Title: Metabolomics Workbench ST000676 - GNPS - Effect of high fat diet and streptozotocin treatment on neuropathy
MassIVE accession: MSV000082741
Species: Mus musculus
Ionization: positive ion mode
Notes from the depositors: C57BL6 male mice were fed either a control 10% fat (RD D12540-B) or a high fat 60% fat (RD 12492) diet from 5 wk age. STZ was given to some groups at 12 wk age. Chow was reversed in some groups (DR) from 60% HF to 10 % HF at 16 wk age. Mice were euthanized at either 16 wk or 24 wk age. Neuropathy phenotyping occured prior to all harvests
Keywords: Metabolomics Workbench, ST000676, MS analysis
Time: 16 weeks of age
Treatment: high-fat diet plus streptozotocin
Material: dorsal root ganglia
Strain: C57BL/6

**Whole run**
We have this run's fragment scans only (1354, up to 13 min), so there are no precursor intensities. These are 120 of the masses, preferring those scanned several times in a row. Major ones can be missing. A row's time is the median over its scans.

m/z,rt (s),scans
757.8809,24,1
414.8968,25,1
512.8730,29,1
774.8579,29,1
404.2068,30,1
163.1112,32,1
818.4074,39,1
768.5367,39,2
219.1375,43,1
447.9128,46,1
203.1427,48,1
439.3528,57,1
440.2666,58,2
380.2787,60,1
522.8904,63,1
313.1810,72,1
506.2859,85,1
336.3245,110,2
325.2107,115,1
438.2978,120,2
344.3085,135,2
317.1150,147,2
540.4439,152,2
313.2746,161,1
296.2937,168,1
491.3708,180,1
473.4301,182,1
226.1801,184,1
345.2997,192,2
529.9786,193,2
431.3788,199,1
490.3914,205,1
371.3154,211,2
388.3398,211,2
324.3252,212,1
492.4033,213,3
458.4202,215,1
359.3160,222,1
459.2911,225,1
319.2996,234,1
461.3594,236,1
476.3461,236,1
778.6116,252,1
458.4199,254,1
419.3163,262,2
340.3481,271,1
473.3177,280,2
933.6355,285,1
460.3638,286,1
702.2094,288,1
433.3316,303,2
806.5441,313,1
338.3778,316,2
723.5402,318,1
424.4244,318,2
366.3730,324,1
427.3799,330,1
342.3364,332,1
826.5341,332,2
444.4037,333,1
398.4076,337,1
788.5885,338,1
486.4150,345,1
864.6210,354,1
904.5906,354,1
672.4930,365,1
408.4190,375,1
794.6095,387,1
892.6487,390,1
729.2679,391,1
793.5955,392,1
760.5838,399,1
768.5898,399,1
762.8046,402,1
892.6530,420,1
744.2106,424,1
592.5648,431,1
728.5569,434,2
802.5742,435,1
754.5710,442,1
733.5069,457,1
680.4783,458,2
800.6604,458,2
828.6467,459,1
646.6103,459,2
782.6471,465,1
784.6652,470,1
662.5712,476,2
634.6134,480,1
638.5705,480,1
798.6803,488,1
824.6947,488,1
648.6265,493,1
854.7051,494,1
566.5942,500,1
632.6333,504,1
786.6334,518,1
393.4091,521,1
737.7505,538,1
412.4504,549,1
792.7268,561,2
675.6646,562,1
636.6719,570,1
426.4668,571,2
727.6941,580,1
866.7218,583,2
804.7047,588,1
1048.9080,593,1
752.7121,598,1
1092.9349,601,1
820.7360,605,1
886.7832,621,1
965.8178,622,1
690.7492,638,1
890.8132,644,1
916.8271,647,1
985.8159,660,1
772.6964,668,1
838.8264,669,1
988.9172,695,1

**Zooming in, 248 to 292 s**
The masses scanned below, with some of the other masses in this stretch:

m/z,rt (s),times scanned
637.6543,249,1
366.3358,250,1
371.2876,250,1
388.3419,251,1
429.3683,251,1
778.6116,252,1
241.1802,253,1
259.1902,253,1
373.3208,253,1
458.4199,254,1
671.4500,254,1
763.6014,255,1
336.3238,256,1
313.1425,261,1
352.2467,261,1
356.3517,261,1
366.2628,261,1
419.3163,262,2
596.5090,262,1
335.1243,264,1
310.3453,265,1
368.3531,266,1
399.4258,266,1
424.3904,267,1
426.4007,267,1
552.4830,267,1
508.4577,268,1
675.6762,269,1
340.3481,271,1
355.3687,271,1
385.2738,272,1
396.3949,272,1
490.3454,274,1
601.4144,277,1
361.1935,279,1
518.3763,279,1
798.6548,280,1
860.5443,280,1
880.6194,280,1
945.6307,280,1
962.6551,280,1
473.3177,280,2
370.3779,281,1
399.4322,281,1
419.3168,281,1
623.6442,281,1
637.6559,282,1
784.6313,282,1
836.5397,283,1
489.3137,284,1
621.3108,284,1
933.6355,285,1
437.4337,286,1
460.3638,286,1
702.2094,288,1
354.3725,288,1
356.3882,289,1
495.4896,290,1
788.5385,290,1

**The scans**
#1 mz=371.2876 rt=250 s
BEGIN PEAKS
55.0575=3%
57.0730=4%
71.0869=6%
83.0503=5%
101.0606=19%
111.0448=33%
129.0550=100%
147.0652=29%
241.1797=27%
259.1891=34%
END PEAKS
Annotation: By mass alone: 111.0448 C6H7O2+, 101.0606 C5H9O2+, 83.0503 C5H7O+.

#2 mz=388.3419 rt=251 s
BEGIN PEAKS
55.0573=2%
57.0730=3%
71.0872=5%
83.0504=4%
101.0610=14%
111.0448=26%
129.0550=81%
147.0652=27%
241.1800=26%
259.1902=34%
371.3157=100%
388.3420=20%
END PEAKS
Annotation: Fragment formulas: 371.3157 C22H43O4+, 259.1902 C14H27O4+, 147.0652 C6H11O4+, 129.0550 C6H9O3+, 111.0448 C6H7O2+, 101.0610 C5H9O2+. Composition C22H46NO4+; not identified further. Estimated probability 1.00. Likely class: Fatty Acyls.

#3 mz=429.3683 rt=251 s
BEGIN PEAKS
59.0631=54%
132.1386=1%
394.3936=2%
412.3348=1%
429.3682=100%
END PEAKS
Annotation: Composition C24H49N2O4+; not identified further. Another ion of the same compound would help confirm this.

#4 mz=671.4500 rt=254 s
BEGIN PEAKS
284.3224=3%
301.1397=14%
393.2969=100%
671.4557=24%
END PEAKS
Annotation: Peaks explained: 393.2969 C22H42NaO4+, 301.1397 C16H22NaO4+. Best ion formula, uncertain: C38H64NaO8+. Estimated probability 0.69.

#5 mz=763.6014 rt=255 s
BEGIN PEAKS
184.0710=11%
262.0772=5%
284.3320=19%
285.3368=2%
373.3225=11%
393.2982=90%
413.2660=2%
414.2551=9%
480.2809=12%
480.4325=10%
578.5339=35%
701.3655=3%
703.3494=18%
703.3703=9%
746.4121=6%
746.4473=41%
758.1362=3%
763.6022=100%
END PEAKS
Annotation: Composition C44H84NaO8+; not identified further. Another ion of the same compound would help confirm this.

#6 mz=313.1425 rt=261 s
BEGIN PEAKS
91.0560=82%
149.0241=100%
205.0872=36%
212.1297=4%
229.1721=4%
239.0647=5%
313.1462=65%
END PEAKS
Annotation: [M+H]+ of C19H20O4; probably Benzyl butyl phthalate, CCCCOC(=O)c1ccccc1C(=O)OCc1ccccc1 or a near isomer. Estimated probability 0.72. Likely class: Benzene and substituted derivatives.

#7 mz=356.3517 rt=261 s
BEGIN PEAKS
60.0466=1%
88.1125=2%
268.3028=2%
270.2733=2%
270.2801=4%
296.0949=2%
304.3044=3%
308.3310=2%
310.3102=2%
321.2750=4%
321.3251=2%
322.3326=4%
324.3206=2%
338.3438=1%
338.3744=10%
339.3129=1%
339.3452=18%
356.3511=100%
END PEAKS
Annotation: Peaks explained: 310.3102 C20H40NO+, 308.3310 C21H42N+, 270.2801 C17H36NO+, 88.1125 C5H14N+. Best ion formula, uncertain: C22H46NO2+.

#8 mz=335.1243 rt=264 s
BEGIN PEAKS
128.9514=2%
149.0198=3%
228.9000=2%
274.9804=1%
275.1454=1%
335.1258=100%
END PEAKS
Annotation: Composition C19H20NaO4+; not identified further. Another ion of the same compound would help confirm this.

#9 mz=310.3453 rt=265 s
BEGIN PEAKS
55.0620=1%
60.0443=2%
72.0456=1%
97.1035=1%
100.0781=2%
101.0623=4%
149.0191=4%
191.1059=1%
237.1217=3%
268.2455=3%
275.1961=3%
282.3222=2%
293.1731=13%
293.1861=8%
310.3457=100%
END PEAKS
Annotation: By mass alone: 72.0456 C3H6NO+, 60.0443 C2H6NO+.

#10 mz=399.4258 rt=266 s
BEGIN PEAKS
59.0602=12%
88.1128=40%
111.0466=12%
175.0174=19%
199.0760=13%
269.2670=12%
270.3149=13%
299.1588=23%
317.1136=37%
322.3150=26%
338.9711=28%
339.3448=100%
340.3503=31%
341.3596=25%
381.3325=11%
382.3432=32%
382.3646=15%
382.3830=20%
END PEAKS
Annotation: By mass alone: 88.1128 C5H14N+, 59.0602 C2H7N2+.

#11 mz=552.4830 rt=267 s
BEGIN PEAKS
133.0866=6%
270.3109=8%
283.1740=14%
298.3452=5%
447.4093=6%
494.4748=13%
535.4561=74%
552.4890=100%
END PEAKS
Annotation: Neutral losses: NH3 to 535.4561. By mass alone: 133.0866 C6H13O3+.

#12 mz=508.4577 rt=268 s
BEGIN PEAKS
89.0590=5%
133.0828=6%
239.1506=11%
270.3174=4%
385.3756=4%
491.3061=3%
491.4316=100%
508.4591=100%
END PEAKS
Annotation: Neutral losses: NH3 to 491.4316. [M+NH4]+ of C28H58O6; a weak lead is 2-[2-[2-[2-(2-octadecoxyethoxy)ethoxy]ethoxy]ethoxy]ethanol, CCCCCCCCCCCCCCCCCCOCCOCCOCCOCCOCCO or something close to it. Estimated probability 0.54. Likely class: Organooxygen compounds.

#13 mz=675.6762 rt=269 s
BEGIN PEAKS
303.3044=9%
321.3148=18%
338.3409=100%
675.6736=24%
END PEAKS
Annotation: Assigned product ions: 338.3409 C22H44NO+, 321.3148 C22H41O+, 303.3044 C22H39+. Composition C44H87N2O2+; not identified further. Estimated probability 0.98. Likely class: Fatty Acyls.

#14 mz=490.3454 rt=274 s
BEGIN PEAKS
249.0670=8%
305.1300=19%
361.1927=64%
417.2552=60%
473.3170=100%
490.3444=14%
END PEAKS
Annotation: Peaks explained: 473.3170 C29H46O3P+, 361.1927 C21H30O3P+. Best ion formula, uncertain: C29H49NO3P+. Estimated probability 0.78. Likely class: Benzene and substituted derivatives.

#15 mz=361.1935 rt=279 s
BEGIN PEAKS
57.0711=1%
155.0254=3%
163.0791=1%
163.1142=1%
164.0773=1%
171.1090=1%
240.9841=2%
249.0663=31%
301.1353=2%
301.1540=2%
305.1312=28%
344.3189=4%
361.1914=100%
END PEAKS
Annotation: Likely formula C21H29O3P ([M+H]+, ion C21H30O3P+). Estimated probability 0.95. Likely class: Benzene and substituted derivatives.

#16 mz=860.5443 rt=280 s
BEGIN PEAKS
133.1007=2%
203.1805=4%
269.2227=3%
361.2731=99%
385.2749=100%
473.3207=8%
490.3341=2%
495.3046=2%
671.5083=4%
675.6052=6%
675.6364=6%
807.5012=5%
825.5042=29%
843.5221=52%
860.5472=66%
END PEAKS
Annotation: Peaks explained: 843.5221 C48H76O10P+, 385.2749 C25H37O3+, 361.2731 C23H37O3+. Best ion formula, uncertain: C48H79NO10P+.

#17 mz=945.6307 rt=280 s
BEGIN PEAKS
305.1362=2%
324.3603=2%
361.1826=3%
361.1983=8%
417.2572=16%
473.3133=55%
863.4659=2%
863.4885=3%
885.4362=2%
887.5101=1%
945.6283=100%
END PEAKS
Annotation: Best ion formula, uncertain: C58H91O6P2+. Estimated probability 0.65.
Ranked candidates for C29H45O3P [2M+H]+: bis(2,4-ditert-butylphenyl) methyl phosphite, COP(Oc1ccc(C(C)(C)C)cc1C(C)(C)C)Oc1ccc(C(C)(C)C)cc1C(C)(C)C (0.24); CC(C)(C)c1ccc(OP(C)(=O)Oc2ccc(C(C)(C)C)cc2C(C)(C)C)c(C(C)(C)C)c1 (0.11); Cc1cc(C(C)(C)C)c(OP(O)Oc2ccc(C(C)(C)C)cc2C(C)(C)C)c(C(C)(C)C)c1 (0.05); Cc1cc(C(C)(C)C)c(OP(O)Oc2c(C(C)(C)C)cccc2C(C)(C)C)c(C(C)(C)C)c1 (in silico) (0.03); not listed (0.57)

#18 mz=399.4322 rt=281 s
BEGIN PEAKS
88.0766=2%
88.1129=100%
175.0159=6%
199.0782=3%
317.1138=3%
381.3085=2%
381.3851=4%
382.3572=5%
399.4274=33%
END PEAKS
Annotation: By mass alone: 88.1129 C5H14N+. Ranked ion formulas (unconfirmed): C25H55N2O+, score 0.12.

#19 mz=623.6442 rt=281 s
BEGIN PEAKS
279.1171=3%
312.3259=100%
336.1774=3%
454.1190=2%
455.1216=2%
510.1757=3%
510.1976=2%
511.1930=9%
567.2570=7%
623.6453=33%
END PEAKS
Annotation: Best ion formula, uncertain: C40H83N2O2+. Estimated probability 0.70.

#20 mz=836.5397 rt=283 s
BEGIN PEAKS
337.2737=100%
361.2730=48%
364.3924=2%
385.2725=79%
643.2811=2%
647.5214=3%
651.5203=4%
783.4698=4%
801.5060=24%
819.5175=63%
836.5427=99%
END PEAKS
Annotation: Assigned product ions: 819.5175 C46H76O10P+, 801.5060 C46H74O9P+, 361.2730 C23H37O3+, 337.2737 C21H37O3+. Likely formula C46H75O10P ([M+NH4]+, ion C46H79NO10P+). Estimated probability 0.99. Likely class: Glycerophospholipids.

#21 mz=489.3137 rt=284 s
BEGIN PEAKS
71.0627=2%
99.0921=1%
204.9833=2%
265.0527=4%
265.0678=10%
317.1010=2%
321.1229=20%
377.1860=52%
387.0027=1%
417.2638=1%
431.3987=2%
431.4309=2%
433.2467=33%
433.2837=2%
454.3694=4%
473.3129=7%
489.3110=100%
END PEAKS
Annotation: Best ion formula, uncertain: C29H46O4P+. A better scan would help confirm this.

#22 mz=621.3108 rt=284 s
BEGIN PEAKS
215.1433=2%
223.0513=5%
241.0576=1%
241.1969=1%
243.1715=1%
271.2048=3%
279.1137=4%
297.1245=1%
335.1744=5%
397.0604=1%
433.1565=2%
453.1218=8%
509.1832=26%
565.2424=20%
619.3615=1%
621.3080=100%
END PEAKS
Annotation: Fragment formulas: 509.1832 C25H35O7P2+, 453.1218 C21H27O7P2+, 433.1565 C19H31O7P2+, 335.1744 C12H33O6P2+, 271.2048 C19H27O+, 215.1433 C15H19O+. Likely formula C33H50O7P2 ([M+H]+, ion C33H51O7P2+). Estimated probability 0.93. Likely class: Benzene and substituted derivatives.

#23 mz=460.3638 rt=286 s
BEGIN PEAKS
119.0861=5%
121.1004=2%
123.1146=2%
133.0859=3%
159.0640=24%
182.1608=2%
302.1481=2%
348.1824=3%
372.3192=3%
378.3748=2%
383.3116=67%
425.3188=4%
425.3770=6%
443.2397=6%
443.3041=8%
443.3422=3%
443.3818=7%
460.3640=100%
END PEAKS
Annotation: Best ion formula, uncertain: C25H50NO6+. A better scan would help confirm this.

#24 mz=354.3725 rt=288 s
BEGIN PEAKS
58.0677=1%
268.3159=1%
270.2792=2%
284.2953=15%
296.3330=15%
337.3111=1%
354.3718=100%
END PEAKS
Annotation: Assigned ions: 296.3330 C20H42N+, 284.2953 C18H38NO+, 270.2792 C17H36NO+. Composition C23H48NO+; not identified further. Estimated probability 0.94.

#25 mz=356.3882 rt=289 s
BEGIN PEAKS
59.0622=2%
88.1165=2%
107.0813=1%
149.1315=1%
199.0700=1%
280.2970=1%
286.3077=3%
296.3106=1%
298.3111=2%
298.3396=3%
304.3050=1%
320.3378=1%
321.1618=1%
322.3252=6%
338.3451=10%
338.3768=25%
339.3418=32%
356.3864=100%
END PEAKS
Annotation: Best ion formula, uncertain: C23H50NO+. A better scan would help confirm this.

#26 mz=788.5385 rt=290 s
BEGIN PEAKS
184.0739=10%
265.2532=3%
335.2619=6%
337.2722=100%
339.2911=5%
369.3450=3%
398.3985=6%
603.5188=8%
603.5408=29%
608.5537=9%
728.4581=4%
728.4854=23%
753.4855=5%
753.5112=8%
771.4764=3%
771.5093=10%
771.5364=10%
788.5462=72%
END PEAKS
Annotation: Fragment formulas: 728.4854 C39H71NO9P+, 337.2722 C21H37O3+. Probably PS 36:2, C42H78NO10P, as [M+H]+. Estimated probability 0.78.

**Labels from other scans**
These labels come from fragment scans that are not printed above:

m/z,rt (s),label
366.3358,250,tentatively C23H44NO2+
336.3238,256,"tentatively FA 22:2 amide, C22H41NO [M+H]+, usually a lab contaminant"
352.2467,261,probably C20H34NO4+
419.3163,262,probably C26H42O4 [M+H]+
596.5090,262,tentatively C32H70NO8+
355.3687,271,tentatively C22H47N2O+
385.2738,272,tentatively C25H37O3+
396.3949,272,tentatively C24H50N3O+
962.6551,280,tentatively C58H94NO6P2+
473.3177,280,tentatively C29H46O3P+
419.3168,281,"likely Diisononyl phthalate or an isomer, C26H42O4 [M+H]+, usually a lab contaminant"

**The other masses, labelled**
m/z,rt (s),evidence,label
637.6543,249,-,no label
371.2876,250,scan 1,no label
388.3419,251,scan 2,C22H46NO4+
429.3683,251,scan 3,probably C24H49N2O4+
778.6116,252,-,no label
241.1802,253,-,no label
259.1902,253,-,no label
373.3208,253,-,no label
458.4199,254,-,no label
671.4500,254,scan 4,tentatively C38H64NaO8+
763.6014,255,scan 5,probably C44H84NaO8+
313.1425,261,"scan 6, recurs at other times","likely Benzyl butyl phthalate or an isomer, C19H20O4 [M+H]+, usually a lab contaminant (perhaps background, or a peak's tail)"
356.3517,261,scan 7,tentatively C22H46NO2+
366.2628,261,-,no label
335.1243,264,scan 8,probably C19H20NaO4+
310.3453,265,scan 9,no label
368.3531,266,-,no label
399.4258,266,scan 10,no label
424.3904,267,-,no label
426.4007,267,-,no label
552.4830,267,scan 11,no label
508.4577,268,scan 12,"tentatively 2-[2-[2-[2-(2-octadecoxyethoxy)ethoxy]ethoxy]ethoxy]ethanol or an isomer, C28H58O6 [M+NH4]+, usually a lab contaminant"
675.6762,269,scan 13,C44H87N2O2+
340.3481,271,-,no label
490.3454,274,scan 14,tentatively C29H49NO3P+
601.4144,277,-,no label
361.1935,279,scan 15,probably C21H29O3P [M+H]+
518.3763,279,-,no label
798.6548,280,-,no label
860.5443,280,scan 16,tentatively C48H79NO10P+
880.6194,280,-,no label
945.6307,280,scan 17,tentatively C58H91O6P2+
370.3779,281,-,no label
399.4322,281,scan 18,no label
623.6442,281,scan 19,tentatively C40H83N2O2+
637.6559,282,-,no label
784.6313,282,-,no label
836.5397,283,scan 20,probably C46H75O10P [M+NH4]+
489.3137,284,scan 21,tentatively C29H46O4P+
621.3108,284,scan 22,probably C33H50O7P2 [M+H]+
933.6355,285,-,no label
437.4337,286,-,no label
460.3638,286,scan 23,tentatively C25H50NO6+
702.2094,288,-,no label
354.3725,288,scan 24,C23H48NO+
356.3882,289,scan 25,tentatively C23H50NO+
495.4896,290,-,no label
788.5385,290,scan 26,"likely PS 36:2, C42H78NO10P [M+H]+"